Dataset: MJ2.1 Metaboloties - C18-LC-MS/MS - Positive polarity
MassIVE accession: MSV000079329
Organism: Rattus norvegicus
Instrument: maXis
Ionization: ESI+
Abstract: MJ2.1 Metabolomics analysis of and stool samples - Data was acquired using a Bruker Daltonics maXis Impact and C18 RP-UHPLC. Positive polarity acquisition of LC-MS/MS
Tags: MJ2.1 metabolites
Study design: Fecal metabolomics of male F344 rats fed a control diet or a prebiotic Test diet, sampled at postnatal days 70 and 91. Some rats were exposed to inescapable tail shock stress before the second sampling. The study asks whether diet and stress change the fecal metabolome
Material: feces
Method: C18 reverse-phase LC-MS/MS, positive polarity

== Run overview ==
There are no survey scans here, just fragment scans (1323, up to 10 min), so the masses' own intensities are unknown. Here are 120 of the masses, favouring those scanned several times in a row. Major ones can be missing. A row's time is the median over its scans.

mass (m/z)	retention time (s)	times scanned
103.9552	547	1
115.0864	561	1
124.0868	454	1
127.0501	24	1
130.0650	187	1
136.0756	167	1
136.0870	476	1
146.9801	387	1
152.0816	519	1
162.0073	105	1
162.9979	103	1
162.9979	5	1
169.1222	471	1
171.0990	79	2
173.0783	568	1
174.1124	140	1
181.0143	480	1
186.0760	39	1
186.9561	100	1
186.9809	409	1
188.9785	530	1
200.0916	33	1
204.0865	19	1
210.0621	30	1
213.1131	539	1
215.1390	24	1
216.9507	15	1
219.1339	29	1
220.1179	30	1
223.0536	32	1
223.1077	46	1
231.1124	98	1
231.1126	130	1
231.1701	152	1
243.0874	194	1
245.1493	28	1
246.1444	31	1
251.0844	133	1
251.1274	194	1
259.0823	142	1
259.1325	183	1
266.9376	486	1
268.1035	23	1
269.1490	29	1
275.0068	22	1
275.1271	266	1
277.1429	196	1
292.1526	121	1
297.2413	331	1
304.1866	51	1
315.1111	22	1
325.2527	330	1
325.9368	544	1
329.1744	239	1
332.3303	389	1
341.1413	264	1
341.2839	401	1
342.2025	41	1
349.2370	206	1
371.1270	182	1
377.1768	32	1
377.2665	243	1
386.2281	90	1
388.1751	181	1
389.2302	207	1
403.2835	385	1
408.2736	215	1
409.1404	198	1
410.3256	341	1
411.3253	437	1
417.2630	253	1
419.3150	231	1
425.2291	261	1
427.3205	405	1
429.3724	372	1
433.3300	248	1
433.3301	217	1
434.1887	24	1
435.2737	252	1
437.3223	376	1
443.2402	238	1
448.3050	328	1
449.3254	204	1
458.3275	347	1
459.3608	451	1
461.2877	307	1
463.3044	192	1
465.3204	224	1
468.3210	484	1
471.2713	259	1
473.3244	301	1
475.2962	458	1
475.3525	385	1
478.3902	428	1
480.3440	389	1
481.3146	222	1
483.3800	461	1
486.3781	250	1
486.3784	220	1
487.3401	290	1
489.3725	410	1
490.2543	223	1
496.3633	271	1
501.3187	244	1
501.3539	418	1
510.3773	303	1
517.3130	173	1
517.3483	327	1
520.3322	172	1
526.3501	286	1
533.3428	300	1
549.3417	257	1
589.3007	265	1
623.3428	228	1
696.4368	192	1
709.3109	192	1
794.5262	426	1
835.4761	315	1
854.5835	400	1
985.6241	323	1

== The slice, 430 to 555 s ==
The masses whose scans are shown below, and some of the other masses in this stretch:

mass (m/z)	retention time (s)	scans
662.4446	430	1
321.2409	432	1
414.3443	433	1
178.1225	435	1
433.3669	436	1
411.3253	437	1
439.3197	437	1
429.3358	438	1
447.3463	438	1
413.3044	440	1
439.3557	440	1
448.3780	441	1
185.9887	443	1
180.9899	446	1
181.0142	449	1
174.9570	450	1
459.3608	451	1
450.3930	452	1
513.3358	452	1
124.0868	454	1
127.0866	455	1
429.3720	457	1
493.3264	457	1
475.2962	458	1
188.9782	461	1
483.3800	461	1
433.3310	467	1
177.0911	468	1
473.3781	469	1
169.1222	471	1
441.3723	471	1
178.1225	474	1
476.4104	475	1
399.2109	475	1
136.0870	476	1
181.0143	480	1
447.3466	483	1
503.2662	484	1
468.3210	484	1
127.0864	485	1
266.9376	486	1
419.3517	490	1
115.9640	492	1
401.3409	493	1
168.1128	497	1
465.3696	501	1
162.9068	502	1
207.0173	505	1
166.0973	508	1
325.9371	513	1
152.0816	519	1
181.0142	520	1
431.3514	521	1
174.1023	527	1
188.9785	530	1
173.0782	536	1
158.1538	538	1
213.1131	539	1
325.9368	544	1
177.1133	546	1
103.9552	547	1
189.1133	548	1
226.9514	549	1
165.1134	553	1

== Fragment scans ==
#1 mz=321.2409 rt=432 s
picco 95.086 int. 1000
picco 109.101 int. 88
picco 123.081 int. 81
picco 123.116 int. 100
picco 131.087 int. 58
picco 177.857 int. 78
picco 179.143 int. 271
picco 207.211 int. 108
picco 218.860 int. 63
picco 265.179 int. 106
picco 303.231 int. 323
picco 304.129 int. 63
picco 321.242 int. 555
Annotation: The ion is C20H33O3+. Estimated probability 1.00.
Fragment ions:
  95.086 = C7H11+
  109.101 = C8H13+
  123.081 = C8H11O+
  123.116 = C9H15+
  179.143 = C12H19O+
  207.211 = C15H27+
  265.179 = C16H25O3+ (C4H8 lost)
  303.231 = C20H31O2+ (H2O lost)
  321.242 = C20H33O3+ (precursor)

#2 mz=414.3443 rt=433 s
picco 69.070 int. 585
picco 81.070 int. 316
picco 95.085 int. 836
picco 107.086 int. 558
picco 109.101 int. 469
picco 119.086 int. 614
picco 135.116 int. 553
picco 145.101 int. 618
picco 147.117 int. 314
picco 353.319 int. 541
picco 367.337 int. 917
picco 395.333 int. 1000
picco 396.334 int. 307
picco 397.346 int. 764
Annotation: Low-mass fragments fit 147.117 C11H15+, 145.101 C11H13+, 135.116 C10H15+, 119.086 C9H11+, 109.101 C8H13+, 107.086 C8H11+, 95.085 C7H11+, 81.070 C6H9+, 69.070 C5H9+. No formula scored well. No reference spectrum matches.

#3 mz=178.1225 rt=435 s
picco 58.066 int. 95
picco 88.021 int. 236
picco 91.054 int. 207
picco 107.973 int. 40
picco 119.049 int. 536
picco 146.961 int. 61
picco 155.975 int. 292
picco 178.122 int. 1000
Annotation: The ion is C11H16NO+. Estimated probability 1.00.
Candidates for C11H16NO [M]+, with the chance of each:
  trimethyl(phenacyl)azanium, C[N+](C)(C)CC(=O)c1ccccc1 23%
  (3-formylphenyl)methyl-trimethylazanium, C[N+](C)(C)Cc1cccc(C=O)c1 18%
  (2-formylphenyl)methyl-trimethylazanium, C[N+](C)(C)Cc1ccccc1C=O 17%
  (4-formylphenyl)methyl-trimethylazanium, C[N+](C)(C)Cc1ccc(C=O)cc1 4%
  other 38%
Fragment ions:
  58.066 = C3H8N+
  91.054 = C7H7+ (C4H9NO lost)
  119.049 = C8H7O+ (C3H9N lost)
  178.122 = C11H16NO+ (precursor)

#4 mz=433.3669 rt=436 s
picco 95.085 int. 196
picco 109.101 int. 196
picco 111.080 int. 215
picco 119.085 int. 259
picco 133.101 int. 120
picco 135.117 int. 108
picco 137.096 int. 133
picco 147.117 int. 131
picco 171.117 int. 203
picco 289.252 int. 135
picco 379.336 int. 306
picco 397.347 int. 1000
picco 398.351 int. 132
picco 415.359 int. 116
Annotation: Likely formula C28H48O3 ([M+H]+, ion C28H49O3+). Estimated probability 0.86.
Fragment ions:
  95.085 = C7H11+
  109.101 = C8H13+
  111.080 = C7H11O+
  119.085 = C9H11+
  133.101 = C10H13+
  135.117 = C10H15+
  137.096 = C9H13O+
  147.117 = C11H15+
  171.117 = C13H15+
  289.252 = C20H33O+
  379.336 = C28H43+ (3 H2O lost)
  397.347 = C28H45O+ (2 H2O lost)

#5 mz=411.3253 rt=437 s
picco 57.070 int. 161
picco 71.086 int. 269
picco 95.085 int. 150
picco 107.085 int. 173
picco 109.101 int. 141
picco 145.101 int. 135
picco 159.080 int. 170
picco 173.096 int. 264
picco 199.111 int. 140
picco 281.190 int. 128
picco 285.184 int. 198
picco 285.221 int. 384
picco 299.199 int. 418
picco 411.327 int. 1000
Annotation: The ion is C28H43O2+. Estimated probability 0.98.
Fragment ions:
  57.070 = C4H9+
  71.086 = C5H11+
  95.085 = C7H11+
  107.085 = C8H11+
  109.101 = C8H13+
  145.101 = C11H13+
  159.080 = C11H11O+
  173.096 = C12H13O+
  199.111 = C14H15O+
  281.190 = C20H25O+
  285.184 = C19H25O2+
  285.221 = C20H29O+
  299.199 = C20H27O2+
  411.327 = C28H43O2+ (precursor)

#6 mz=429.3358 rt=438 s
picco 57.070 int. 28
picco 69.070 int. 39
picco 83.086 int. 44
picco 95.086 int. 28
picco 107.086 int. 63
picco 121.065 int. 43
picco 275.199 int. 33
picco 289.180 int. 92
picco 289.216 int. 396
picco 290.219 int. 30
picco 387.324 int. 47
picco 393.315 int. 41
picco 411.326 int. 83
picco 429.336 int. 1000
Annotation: The ion is C28H45O3+. Estimated probability 1.00.
Fragment ions:
  57.070 = C4H9+
  69.070 = C5H9+
  83.086 = C6H11+
  95.086 = C7H11+
  107.086 = C8H11+
  121.065 = C8H9O+
  275.199 = C18H27O2+
  289.180 = C18H25O3+
  289.216 = C19H29O2+
  387.324 = C26H43O2+ (C2H2O lost)
  393.315 = C28H41O+ (2 H2O lost)
  411.326 = C28H43O2+ (H2O lost)
  429.336 = C28H45O3+ (precursor)

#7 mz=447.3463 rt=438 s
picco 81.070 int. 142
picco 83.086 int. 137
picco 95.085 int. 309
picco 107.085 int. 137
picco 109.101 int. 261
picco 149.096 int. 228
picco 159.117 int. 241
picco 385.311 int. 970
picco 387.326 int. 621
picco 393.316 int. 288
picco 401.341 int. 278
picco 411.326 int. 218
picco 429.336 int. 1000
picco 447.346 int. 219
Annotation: The ion is C28H47O4+. Estimated probability 1.00.
Fragment ions:
  81.070 = C6H9+
  83.086 = C6H11+
  95.085 = C7H11+
  107.085 = C8H11+
  109.101 = C8H13+
  149.096 = C10H13O+
  159.117 = C12H15+
  385.311 = C26H41O2+ (C2H6O2 lost)
  387.326 = C26H43O2+ (C2H4O2 lost)
  393.316 = C28H41O+ (3 H2O lost)
  401.341 = C27H45O2+ (CH2O2 lost)
  411.326 = C28H43O2+ (2 H2O lost)
  429.336 = C28H45O3+ (H2O lost)
  447.346 = C28H47O4+ (precursor)

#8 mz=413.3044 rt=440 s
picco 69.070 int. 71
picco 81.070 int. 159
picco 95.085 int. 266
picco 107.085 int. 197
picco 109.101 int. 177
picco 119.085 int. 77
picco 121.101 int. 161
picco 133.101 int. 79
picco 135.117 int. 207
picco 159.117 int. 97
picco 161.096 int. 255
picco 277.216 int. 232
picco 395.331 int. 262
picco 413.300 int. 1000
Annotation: Low-mass fragments fit 159.117 C12H15+, 135.117 C10H15+, 133.101 C10H13+, 121.101 C9H13+, 119.085 C9H11+, 109.101 C8H13+, 107.085 C8H11+, 95.085 C7H11+, 81.070 C6H9+, 69.070 C5H9+. No formula scored well. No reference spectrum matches.

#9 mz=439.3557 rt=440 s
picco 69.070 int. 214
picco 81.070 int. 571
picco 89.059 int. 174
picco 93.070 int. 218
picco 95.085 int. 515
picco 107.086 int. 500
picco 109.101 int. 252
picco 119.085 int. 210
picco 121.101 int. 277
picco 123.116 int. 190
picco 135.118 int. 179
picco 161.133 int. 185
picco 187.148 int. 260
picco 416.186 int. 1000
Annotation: Ion formula probably C30H47O2+. A better scan would help confirm this. Estimated probability 0.86.
Fragment ions:
  69.070 = C5H9+
  81.070 = C6H9+
  93.070 = C7H9+
  95.085 = C7H11+
  107.086 = C8H11+
  109.101 = C8H13+
  119.085 = C9H11+
  121.101 = C9H13+
  123.116 = C9H15+
  135.118 = C10H15+
  161.133 = C12H17+
  187.148 = C14H19+

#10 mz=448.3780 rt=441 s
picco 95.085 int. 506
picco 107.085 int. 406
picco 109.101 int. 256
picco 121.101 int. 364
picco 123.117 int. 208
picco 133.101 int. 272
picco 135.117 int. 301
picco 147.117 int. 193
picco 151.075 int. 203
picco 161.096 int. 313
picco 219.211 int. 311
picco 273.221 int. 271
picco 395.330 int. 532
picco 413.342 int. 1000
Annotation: The ion is C28H50NO3+. Estimated probability 1.00.
Fragment ions:
  95.085 = C7H11+
  107.085 = C8H11+
  109.101 = C8H13+
  121.101 = C9H13+
  123.117 = C9H15+
  133.101 = C10H13+
  135.117 = C10H15+
  147.117 = C11H15+
  151.075 = C9H11O2+
  161.096 = C11H13O+
  219.211 = C16H27+
  273.221 = C19H29O+
  395.330 = C28H43O+ (2 H2O + NH3 lost)
  413.342 = C28H45O2+ (H2O + NH3 lost)

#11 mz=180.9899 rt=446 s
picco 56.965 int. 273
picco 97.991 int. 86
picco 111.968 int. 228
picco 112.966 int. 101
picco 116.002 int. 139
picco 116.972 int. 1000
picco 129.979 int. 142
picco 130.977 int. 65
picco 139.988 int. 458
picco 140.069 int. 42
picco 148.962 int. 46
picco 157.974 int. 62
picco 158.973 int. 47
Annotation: Reads as inorganic or metal-containing ion. Estimated probability 0.80.

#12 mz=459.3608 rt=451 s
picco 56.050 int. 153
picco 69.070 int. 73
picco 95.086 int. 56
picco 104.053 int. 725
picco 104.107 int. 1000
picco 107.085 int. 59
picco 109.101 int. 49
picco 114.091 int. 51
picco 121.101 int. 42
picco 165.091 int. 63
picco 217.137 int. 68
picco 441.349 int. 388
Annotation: Ion formula probably C25H51N2O3S+. Estimated probability 0.69.
Fragment ions:
  56.050 = C3H6N+
  69.070 = C5H9+
  95.086 = C7H11+
  104.053 = C4H10NS+
  104.107 = C5H14NO+
  107.085 = C8H11+
  109.101 = C8H13+
  114.091 = C6H12NO+
  121.101 = C9H13+
  165.091 = C10H13O2+
  217.137 = C10H21N2OS+
  441.349 = C25H49N2O2S+ (H2O lost)

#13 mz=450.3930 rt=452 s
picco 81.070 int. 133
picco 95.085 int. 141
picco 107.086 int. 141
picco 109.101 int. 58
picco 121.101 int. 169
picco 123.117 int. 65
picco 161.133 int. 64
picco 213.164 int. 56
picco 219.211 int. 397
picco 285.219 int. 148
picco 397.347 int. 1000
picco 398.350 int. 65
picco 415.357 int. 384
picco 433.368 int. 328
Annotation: The ion is C28H52NO3+. Estimated probability 0.98.
Fragment ions:
  81.070 = C6H9+
  95.085 = C7H11+
  107.086 = C8H11+
  109.101 = C8H13+
  121.101 = C9H13+
  123.117 = C9H15+
  161.133 = C12H17+
  213.164 = C16H21+
  219.211 = C16H27+
  397.347 = C28H45O+ (2 H2O + NH3 lost)
  415.357 = C28H47O2+ (H2O + NH3 lost)
  433.368 = C28H49O3+ (NH3 lost)

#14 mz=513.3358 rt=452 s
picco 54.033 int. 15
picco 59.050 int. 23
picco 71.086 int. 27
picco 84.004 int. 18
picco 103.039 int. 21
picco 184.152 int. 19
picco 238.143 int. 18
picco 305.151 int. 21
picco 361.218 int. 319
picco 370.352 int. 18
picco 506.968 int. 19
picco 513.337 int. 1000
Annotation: Low-mass fragments fit 103.039 C4H7O3+, 71.086 C5H11+, 59.050 C3H7O+. No formula scored well. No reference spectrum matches.

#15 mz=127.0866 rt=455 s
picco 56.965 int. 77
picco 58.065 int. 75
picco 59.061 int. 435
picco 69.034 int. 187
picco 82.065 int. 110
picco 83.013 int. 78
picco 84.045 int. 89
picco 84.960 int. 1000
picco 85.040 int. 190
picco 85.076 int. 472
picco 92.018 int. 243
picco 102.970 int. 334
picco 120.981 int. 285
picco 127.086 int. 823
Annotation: Likely formula C6H10N2O ([M+H]+, ion C6H11N2O+).

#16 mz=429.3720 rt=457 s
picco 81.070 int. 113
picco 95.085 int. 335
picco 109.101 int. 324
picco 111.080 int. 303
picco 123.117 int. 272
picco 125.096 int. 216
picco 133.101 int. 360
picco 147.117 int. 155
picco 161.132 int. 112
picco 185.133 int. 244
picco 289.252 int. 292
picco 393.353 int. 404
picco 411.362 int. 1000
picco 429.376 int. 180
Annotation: Likely formula C29H48O2 ([M+H]+, ion C29H49O2+). Estimated probability 0.91. Likely class: Steroids and steroid derivatives.
Fragment ions:
  81.070 = C6H9+
  95.085 = C7H11+
  109.101 = C8H13+
  111.080 = C7H11O+
  123.117 = C9H15+
  125.096 = C8H13O+
  133.101 = C10H13+
  147.117 = C11H15+
  161.132 = C12H17+
  185.133 = C14H17+
  289.252 = C20H33O+
  393.353 = C29H45+ (2 H2O lost)
  411.362 = C29H47O+ (H2O lost)
  429.376 = C29H49O2+ (precursor)

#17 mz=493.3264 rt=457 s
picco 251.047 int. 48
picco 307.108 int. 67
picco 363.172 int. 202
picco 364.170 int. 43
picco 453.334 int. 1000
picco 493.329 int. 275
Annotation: Formula candidates: C25H50O7P+, score 0.09. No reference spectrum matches.

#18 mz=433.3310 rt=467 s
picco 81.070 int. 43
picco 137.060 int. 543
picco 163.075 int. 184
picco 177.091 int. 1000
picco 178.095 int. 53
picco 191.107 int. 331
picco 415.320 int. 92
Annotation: The ion is C27H45O4+. Estimated probability 1.00. Likely class: Prenol lipids.
Fragment ions:
  81.070 = C6H9+
  137.060 = C8H9O2+
  163.075 = C10H11O2+
  177.091 = C11H13O2+
  191.107 = C12H15O2+
  415.320 = C27H43O3+ (H2O lost)

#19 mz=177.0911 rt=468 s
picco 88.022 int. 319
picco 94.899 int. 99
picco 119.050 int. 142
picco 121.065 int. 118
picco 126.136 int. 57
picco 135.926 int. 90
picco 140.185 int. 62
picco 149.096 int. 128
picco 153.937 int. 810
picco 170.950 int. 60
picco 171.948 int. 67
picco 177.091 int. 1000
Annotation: Ion formula probably C11H13O2+.

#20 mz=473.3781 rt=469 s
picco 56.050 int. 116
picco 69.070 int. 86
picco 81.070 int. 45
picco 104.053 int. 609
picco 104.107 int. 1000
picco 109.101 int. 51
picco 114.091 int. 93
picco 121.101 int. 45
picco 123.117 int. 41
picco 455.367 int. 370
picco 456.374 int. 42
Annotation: Precursor loses H2O to 455.367. Low-mass fragments fit 114.091 C6H12NO+, 109.101 C8H13+, 104.107 C5H14NO+, 69.070 C5H9+, 56.050 C3H6N+. Possible markers: 104.107 (choline). No formula scored well. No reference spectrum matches.

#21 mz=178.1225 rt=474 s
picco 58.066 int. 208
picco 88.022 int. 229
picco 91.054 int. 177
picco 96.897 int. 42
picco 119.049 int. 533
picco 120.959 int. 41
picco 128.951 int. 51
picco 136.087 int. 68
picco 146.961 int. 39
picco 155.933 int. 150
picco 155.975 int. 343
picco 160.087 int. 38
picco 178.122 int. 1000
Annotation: The ion is C11H16NO+. Estimated probability 1.00.
Candidates for C11H16NO [M]+, with the chance of each:
  trimethyl(phenacyl)azanium, C[N+](C)(C)CC(=O)c1ccccc1 23%
  (3-formylphenyl)methyl-trimethylazanium, C[N+](C)(C)Cc1cccc(C=O)c1 18%
  (2-formylphenyl)methyl-trimethylazanium, C[N+](C)(C)Cc1ccccc1C=O 17%
  (4-formylphenyl)methyl-trimethylazanium, C[N+](C)(C)Cc1ccc(C=O)cc1 4%
  other 38%
Fragment ions:
  58.066 = C3H8N+
  91.054 = C7H7+ (C4H9NO lost)
  119.049 = C8H7O+ (C3H9N lost)
  178.122 = C11H16NO+ (precursor)

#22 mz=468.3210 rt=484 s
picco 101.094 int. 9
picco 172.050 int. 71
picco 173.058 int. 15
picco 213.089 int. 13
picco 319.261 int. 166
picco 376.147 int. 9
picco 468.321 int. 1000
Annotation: Low-mass fragments fit 172.050 C9H6N3O+. Formula candidates: C28H42N3O3+, score 0.43. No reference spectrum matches.

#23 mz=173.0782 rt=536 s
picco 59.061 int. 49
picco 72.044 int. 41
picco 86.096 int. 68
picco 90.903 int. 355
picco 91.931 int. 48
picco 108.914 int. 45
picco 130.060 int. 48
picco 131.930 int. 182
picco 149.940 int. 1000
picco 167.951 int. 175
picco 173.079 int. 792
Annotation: Reads as inorganic or metal-containing ion. A better scan would help confirm this. Estimated probability 0.78.

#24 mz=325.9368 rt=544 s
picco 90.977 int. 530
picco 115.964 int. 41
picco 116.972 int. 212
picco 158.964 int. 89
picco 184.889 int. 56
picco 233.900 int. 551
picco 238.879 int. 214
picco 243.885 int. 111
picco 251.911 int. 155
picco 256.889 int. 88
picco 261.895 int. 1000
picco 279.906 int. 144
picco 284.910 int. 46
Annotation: Reads as inorganic or metal-containing ion. Estimated probability 0.80.

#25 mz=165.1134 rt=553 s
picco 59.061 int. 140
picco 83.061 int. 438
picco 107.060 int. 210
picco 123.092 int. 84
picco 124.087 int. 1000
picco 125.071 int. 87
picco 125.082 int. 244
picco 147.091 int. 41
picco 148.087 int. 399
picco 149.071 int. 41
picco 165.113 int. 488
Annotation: The ion is C8H13N4+. Estimated probability 1.00.
Fragment ions:
  59.061 = C2H7N2+
  83.061 = C4H7N2+ (C4H6N2 lost)
  107.060 = C6H7N2+ (C2H6N2 lost)
  123.092 = C7H11N2+ (CH2N2 lost)
  124.087 = C6H10N3+ (C2H3N lost)
  125.082 = C5H9N4+ (C3H4 lost)
  148.087 = C8H10N3+ (NH3 lost)
  165.113 = C8H13N4+ (precursor)

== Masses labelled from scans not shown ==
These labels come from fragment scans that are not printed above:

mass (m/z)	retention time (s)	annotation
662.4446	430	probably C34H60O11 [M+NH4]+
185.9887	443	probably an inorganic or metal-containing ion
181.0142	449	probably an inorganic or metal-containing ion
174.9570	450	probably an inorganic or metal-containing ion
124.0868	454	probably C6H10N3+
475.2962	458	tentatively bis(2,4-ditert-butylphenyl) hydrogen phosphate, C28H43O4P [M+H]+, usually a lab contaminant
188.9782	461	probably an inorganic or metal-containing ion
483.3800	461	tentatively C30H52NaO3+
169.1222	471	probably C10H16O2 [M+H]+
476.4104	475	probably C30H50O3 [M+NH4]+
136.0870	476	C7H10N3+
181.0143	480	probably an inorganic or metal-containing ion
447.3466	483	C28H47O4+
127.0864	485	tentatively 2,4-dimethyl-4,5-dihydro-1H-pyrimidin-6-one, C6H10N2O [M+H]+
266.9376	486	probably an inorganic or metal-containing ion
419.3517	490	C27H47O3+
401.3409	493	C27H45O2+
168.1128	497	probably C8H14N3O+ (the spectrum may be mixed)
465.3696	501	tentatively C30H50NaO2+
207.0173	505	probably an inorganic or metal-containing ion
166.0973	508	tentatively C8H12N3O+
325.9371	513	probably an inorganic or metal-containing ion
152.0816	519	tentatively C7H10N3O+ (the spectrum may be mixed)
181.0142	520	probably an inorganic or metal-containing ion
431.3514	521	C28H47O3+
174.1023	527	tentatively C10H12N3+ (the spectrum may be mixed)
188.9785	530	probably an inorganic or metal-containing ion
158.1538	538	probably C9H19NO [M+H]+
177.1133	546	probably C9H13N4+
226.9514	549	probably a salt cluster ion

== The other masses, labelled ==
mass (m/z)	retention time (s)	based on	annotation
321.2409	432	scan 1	C20H33O3+
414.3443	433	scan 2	not assigned
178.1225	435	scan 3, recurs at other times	C11H16NO+ (perhaps background, or a peak's tail)
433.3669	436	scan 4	probably C28H48O3 [M+H]+
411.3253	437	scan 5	C28H43O2+
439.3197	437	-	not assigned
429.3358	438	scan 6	C28H45O3+
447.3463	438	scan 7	C28H47O4+
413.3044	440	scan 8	not assigned
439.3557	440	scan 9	tentatively C30H47O2+
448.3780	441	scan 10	C28H50NO3+
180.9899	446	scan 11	probably an inorganic or metal-containing ion
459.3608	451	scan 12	tentatively C25H51N2O3S+
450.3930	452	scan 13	C28H52NO3+
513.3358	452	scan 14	not assigned
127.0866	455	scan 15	probably C6H10N2O [M+H]+
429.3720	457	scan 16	probably C29H48O2 [M+H]+
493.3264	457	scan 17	not assigned
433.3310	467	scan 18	C27H45O4+
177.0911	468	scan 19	tentatively C11H13O2+
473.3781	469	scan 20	not assigned
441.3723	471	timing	probably [M+H-H2O]+ of the molecule that gives 476.4104 (C30H50O3)
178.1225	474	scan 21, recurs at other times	C11H16NO+ (perhaps background, or a peak's tail)
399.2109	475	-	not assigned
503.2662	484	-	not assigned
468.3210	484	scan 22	not assigned
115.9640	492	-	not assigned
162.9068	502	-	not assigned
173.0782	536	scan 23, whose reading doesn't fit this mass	not assigned
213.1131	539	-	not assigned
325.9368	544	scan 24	probably an inorganic or metal-containing ion
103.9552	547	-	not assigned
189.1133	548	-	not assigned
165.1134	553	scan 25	C8H13N4+

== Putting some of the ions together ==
- At 475 s, 2 masses probably come from one molecule, C30H50O3: 476.4104 [M+NH4]+ and 441.3723 [M+H-H2O]+.